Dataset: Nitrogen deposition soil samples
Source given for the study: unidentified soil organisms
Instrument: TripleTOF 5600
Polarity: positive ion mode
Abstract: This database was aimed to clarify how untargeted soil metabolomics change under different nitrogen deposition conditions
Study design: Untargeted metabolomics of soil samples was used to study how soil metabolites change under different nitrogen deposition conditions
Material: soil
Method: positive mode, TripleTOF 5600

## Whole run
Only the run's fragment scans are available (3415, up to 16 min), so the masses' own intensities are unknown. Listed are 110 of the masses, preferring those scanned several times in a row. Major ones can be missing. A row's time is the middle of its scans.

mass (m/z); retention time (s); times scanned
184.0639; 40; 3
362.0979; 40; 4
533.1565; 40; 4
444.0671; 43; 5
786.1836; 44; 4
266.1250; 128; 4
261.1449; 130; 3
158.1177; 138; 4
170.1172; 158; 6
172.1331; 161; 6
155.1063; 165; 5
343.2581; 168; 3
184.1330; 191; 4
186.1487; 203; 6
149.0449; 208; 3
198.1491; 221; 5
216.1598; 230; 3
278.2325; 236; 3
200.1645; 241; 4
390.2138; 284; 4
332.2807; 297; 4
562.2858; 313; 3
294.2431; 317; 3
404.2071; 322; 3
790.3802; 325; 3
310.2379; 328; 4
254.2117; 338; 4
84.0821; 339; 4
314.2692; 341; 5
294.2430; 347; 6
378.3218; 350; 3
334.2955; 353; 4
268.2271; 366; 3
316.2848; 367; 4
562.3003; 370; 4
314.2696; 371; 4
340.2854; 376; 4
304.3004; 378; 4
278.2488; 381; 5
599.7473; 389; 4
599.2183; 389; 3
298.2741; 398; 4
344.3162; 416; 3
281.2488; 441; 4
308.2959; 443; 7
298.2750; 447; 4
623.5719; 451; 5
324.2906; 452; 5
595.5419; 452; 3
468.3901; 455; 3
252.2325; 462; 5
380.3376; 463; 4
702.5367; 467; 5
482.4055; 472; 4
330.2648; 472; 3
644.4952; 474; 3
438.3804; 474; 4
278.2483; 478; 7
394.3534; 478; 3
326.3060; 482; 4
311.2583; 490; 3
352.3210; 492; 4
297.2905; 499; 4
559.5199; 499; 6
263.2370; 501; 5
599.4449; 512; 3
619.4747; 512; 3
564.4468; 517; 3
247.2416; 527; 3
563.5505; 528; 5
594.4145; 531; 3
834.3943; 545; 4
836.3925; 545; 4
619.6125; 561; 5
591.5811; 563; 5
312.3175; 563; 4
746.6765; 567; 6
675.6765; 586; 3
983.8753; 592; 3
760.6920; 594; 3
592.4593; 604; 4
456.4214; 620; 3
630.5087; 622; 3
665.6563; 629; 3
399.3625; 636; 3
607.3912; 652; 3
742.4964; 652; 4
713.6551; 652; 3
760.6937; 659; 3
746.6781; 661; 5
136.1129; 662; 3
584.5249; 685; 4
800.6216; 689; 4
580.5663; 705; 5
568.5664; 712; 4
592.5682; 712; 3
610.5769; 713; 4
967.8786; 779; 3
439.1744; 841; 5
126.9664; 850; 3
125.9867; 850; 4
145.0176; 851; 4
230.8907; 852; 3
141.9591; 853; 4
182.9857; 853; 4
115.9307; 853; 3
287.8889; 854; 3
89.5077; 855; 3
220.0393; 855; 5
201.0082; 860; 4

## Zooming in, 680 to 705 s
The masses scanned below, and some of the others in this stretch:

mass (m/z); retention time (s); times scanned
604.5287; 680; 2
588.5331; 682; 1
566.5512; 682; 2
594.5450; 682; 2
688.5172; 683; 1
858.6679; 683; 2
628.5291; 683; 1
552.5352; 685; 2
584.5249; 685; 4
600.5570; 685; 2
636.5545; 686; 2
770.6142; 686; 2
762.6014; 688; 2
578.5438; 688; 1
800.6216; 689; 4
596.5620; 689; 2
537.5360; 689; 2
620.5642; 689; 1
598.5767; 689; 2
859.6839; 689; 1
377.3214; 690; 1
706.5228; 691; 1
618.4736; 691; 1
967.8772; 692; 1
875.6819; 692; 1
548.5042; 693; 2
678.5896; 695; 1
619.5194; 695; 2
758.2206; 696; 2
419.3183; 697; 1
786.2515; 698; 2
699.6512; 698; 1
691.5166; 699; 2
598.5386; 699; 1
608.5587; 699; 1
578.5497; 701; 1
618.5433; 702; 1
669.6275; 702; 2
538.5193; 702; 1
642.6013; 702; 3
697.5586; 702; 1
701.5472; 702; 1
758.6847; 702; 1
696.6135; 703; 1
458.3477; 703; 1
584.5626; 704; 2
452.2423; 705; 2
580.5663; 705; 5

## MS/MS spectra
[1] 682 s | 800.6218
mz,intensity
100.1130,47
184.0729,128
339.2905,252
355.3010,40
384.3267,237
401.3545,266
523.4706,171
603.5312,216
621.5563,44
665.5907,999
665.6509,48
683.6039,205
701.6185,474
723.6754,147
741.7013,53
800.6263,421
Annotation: Level 4: C45H86NO10+.
Annotated peaks: 100.1130 C6H14N+; 339.2905 C21H39O3+; 355.3010 C25H39O+; 384.3267 C26H42NO+; 523.4706 C33H63O4+; 603.5312 C39H71O4+; 665.6509 C43H85O4+; 800.6263 C45H86NO10+ precursor

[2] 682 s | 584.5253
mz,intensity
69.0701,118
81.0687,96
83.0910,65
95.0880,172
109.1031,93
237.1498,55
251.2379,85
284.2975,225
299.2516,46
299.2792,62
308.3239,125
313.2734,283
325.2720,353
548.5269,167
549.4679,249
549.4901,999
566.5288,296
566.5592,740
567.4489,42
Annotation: Ion formula C35H70NO5+; adduct and structure open. (p = 1.00).
Annotated peaks: 69.0701 C5H9+; 81.0687 C6H9+; 237.1498 C14H21O3+; 251.2379 C17H31O+; 284.2975 C18H38NO+; 313.2734 C19H37O3+; 325.2720 C20H37O3+; 549.4901 C35H65O4+ (H2O + NH3 lost)

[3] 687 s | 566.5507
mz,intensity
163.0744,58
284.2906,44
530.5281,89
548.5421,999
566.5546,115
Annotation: Ion formula C36H72NO3+; adduct and structure open. (p = 1.00). Class: Sphingolipids.
Annotated peaks: 530.5281 C36H68NO+ (2 H2O lost); 548.5421 C36H70NO2+ (H2O lost); 566.5546 C36H72NO3+ precursor

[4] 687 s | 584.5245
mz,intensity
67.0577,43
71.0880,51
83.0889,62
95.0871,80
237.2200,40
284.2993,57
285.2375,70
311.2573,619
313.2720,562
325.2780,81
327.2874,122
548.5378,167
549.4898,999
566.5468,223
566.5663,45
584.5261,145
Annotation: Level 3: DG 16:0_16:1 | C35H66O5 | [M+NH4]+. Chain lengths come from the fragments; sn-positions and double-bond positions are open.
Annotated peaks: 95.0871 C7H11+; 237.2200 C16H29O+; 311.2573 C19H35O3+; 313.2720 C19H37O3+; 327.2874 C20H39O3+; 549.4898 C35H65O4+ (H2O + NH3 lost); 584.5261 C35H70NO5+ precursor

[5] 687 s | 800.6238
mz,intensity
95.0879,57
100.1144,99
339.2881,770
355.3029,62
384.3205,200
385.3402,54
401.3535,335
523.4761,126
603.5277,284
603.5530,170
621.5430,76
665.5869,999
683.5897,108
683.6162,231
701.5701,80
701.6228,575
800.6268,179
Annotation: Level 4: C45H86NO10+.
Annotated peaks: 339.2881 C21H39O3+; 355.3029 C25H39O+; 523.4761 C33H63O4+; 621.5430 C39H73O5+; 683.5897 C41H79O7+; 683.6162 C42H83O6+; 701.5701 C44H77O6+; 800.6268 C45H86NO10+ precursor

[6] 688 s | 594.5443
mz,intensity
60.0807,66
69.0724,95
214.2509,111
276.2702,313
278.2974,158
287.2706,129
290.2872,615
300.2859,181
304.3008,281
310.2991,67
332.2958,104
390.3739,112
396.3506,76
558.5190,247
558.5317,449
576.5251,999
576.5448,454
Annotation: Ion formula C37H72NO4+; adduct and structure open. A better scan would help confirm this.

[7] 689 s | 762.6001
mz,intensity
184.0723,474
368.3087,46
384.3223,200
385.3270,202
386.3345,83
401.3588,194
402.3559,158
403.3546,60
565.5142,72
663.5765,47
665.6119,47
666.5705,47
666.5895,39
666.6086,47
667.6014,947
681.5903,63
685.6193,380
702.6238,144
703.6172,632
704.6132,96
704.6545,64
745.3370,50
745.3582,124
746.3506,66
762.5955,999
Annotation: Lipid: PC 34:0 (C42H84NO8P, [M+H]+). Only the total of carbons and double bonds is known.
Annotated peaks: 184.0723 C5H15NO4P+; 402.3559 C23H48NO4+; 403.3546 C27H47O2+; 665.6119 C42H81O5+ (H4NO3P lost); 666.6086 C41H80NO5+ (CH5O3P lost); 762.5955 C42H85NO8P+ precursor

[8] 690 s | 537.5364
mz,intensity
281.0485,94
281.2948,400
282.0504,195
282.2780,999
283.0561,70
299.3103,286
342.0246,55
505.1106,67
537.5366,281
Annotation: [M+H]+ of C34H68N2O2; probably N-[2-(hexadecanoylamino)ethyl]hexadecanamide, CCCCCCCCCCCCCCCC(=O)NCCNC(=O)CCCCCCCCCCCCCCC or a near isomer. (p = 0.70).
Annotated peaks: 281.2948 C18H37N2+; 282.2780 C18H36NO+; 537.5366 C34H69N2O2+ precursor

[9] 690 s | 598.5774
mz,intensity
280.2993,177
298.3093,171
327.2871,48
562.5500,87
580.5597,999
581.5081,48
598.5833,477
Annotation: Ion formula probably C37H76NO4+. A better scan would help confirm this.

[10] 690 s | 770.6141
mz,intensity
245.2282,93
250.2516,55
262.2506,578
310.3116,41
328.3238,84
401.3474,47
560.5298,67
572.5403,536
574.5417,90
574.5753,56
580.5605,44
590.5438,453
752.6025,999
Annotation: Likely formula C44H83NO9 ([M+H]+, ion C44H84NO9+). (p = 0.96). Class: Sphingolipids.
Annotated peaks: 245.2282 C18H29+; 250.2516 C17H32N+; 310.3116 C20H40NO+; 328.3238 C20H42NO2+; 560.5298 C33H70NO5+; 572.5403 C38H70NO2+; 752.6025 C44H82NO8+ (H2O lost)

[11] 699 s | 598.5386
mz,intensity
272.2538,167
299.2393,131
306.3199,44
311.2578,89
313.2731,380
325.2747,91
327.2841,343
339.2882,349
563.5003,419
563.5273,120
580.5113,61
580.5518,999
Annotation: DG 33:1, C36H68O5, [M+NH4]+; diacylglycerol by its class-specific fragments. Only the total of carbons and double bonds is known.
Annotated peaks: 299.2393 C21H31O+; 311.2578 C19H35O3+; 313.2731 C19H37O3+; 325.2747 C20H37O3+; 339.2882 C21H39O3+; 563.5003 C36H67O4+ (H2O + NH3 lost)

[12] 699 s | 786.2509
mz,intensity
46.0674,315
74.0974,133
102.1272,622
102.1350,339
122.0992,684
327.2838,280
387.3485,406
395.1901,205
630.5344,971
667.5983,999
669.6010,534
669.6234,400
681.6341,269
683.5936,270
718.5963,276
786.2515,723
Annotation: Small ions: 102.1272 C6H16N+, 74.0974 C4H12N+.

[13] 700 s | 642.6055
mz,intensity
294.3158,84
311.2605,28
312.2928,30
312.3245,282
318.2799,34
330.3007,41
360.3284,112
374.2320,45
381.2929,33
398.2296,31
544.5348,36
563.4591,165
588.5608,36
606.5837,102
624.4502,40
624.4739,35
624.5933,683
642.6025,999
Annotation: [M+H]+ of Cer 39:0;O4, C39H79NO5. (p = 0.94).
Annotated peaks: 294.3158 C20H40N+; 311.2605 C19H35O3+; 312.2928 C19H38NO2+; 312.3245 C20H42NO+; 318.2799 C21H36NO+; 330.3007 C19H40NO3+; 544.5348 C33H70NO4+ (C6H10O lost); 588.5608 C35H74NO5+ (C4H6 lost); 606.5837 C39H76NO3+ (2 H2O lost); 624.5933 C39H78NO4+ (H2O lost); 642.6025 C39H80NO5+ precursor

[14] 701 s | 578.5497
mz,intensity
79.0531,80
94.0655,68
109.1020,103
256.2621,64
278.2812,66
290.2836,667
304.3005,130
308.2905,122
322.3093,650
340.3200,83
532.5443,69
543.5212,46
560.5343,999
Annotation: Ion formula probably C37H72NO3+. (p = 0.85).
Annotated peaks: 79.0531 C6H7+; 94.0655 C6H8N+; 109.1020 C8H13+; 256.2621 C16H34NO+; 290.2836 C20H36N+; 304.3005 C21H38N+; 322.3093 C21H40NO+; 340.3200 C21H42NO2+; 532.5443 C36H70NO+ (CH2O2 lost)

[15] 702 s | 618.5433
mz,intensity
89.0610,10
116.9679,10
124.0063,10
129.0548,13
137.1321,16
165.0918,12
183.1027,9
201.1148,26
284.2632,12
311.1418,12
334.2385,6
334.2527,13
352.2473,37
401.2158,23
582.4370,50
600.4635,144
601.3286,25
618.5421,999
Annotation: Ion formula C37H73NNaO4+; adduct and structure open. Another ion of the same compound would help confirm this.

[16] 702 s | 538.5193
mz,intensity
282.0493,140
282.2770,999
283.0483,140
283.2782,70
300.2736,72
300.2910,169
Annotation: Ion formula C34H68NO3+; adduct and structure open. A better scan would help confirm this.

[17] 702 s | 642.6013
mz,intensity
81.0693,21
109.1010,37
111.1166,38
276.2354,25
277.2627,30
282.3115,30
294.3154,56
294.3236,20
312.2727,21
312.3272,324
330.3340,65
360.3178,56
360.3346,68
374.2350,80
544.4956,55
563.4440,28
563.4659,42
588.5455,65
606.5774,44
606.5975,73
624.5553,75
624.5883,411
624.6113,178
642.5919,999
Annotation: Ion formula probably C42H77N2O2+. What was isolated is the M+1 isotope of that ion.

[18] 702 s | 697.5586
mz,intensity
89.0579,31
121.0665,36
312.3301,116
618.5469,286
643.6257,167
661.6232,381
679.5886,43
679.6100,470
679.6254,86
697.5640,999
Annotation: Reads as inorganic or metal-containing ion. A better scan would help confirm this. (p = 0.77)

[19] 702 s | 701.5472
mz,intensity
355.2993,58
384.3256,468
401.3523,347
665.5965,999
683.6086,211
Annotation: Ion formula probably C42H78KO5+. Another ion of the same compound would help confirm this. Some main peaks are unassigned, so the spectrum may be mixed.

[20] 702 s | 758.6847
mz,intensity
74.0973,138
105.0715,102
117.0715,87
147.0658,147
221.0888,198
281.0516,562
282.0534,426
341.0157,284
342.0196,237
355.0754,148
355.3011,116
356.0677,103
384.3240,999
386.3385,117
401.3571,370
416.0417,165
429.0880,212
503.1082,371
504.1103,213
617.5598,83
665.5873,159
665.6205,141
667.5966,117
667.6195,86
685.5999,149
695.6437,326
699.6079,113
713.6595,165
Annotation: Losses from the precursor: CH3NO to 713.6595, C3H9N to 699.6079. Small ions: 74.0973 C4H12N+.

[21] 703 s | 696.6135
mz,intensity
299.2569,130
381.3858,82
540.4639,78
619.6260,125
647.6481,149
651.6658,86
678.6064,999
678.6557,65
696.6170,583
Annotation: Ion formula probably C42H82NO6+. A better scan would help confirm this. (p = 0.78).
Annotated peaks: 299.2569 C18H35O3+; 540.4639 C32H62NO5+; 678.6064 C42H80NO5+ (H2O lost); 696.6170 C42H82NO6+ precursor

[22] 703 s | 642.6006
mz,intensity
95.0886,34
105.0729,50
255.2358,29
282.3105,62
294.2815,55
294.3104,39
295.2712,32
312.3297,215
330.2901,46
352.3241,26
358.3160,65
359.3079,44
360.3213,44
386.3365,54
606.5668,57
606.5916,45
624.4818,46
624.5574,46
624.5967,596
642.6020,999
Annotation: Likely formula C42H76N2O2 ([M+H]+, ion C42H77N2O2+). What was isolated is the M+1 isotope of that ion. (p = 0.81)

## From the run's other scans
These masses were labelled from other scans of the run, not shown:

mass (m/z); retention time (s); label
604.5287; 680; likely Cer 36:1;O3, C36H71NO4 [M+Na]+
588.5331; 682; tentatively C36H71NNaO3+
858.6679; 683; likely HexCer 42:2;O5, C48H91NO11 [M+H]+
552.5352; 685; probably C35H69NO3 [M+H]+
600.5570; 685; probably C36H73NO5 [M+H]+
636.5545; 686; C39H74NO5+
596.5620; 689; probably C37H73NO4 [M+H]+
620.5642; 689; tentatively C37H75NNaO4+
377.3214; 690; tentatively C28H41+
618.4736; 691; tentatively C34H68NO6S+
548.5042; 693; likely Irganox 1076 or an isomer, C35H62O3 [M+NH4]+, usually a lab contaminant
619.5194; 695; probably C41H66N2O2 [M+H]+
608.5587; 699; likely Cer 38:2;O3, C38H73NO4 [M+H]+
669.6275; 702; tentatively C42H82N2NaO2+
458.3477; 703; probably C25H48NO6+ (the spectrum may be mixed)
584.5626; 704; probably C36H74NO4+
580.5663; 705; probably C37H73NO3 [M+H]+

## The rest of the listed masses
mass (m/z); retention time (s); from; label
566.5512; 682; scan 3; C36H72NO3+
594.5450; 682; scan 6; probably C37H72NO4+
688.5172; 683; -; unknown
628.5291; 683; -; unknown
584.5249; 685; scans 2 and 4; DG 16:0_16:1, C35H66O5 [M+NH4]+
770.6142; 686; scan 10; probably C44H83NO9 [M+H]+
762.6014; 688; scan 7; PC 34:0, C42H84NO8P [M+H]+
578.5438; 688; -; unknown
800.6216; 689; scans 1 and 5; C45H86NO10+
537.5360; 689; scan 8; likely N-[2-(hexadecanoylamino)ethyl]hexadecanamide or an isomer, C34H68N2O2 [M+H]+, usually a lab contaminant
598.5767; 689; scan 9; tentatively C37H76NO4+
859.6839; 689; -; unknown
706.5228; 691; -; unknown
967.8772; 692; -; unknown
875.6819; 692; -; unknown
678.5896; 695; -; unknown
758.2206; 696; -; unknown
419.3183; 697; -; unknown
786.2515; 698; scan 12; unknown
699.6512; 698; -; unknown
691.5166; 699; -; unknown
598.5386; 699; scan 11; DG 33:1, C36H68O5 [M+NH4]+
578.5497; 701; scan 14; tentatively C37H72NO3+
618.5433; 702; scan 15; probably C37H73NNaO4+
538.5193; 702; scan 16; probably C34H68NO3+
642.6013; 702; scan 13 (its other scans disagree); Cer 39:0;O4, C39H79NO5 [M+H]+
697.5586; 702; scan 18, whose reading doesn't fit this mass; unknown
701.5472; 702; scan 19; tentatively C42H78KO5+ (the spectrum may be mixed)
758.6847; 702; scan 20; unknown
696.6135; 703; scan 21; tentatively C42H82NO6+
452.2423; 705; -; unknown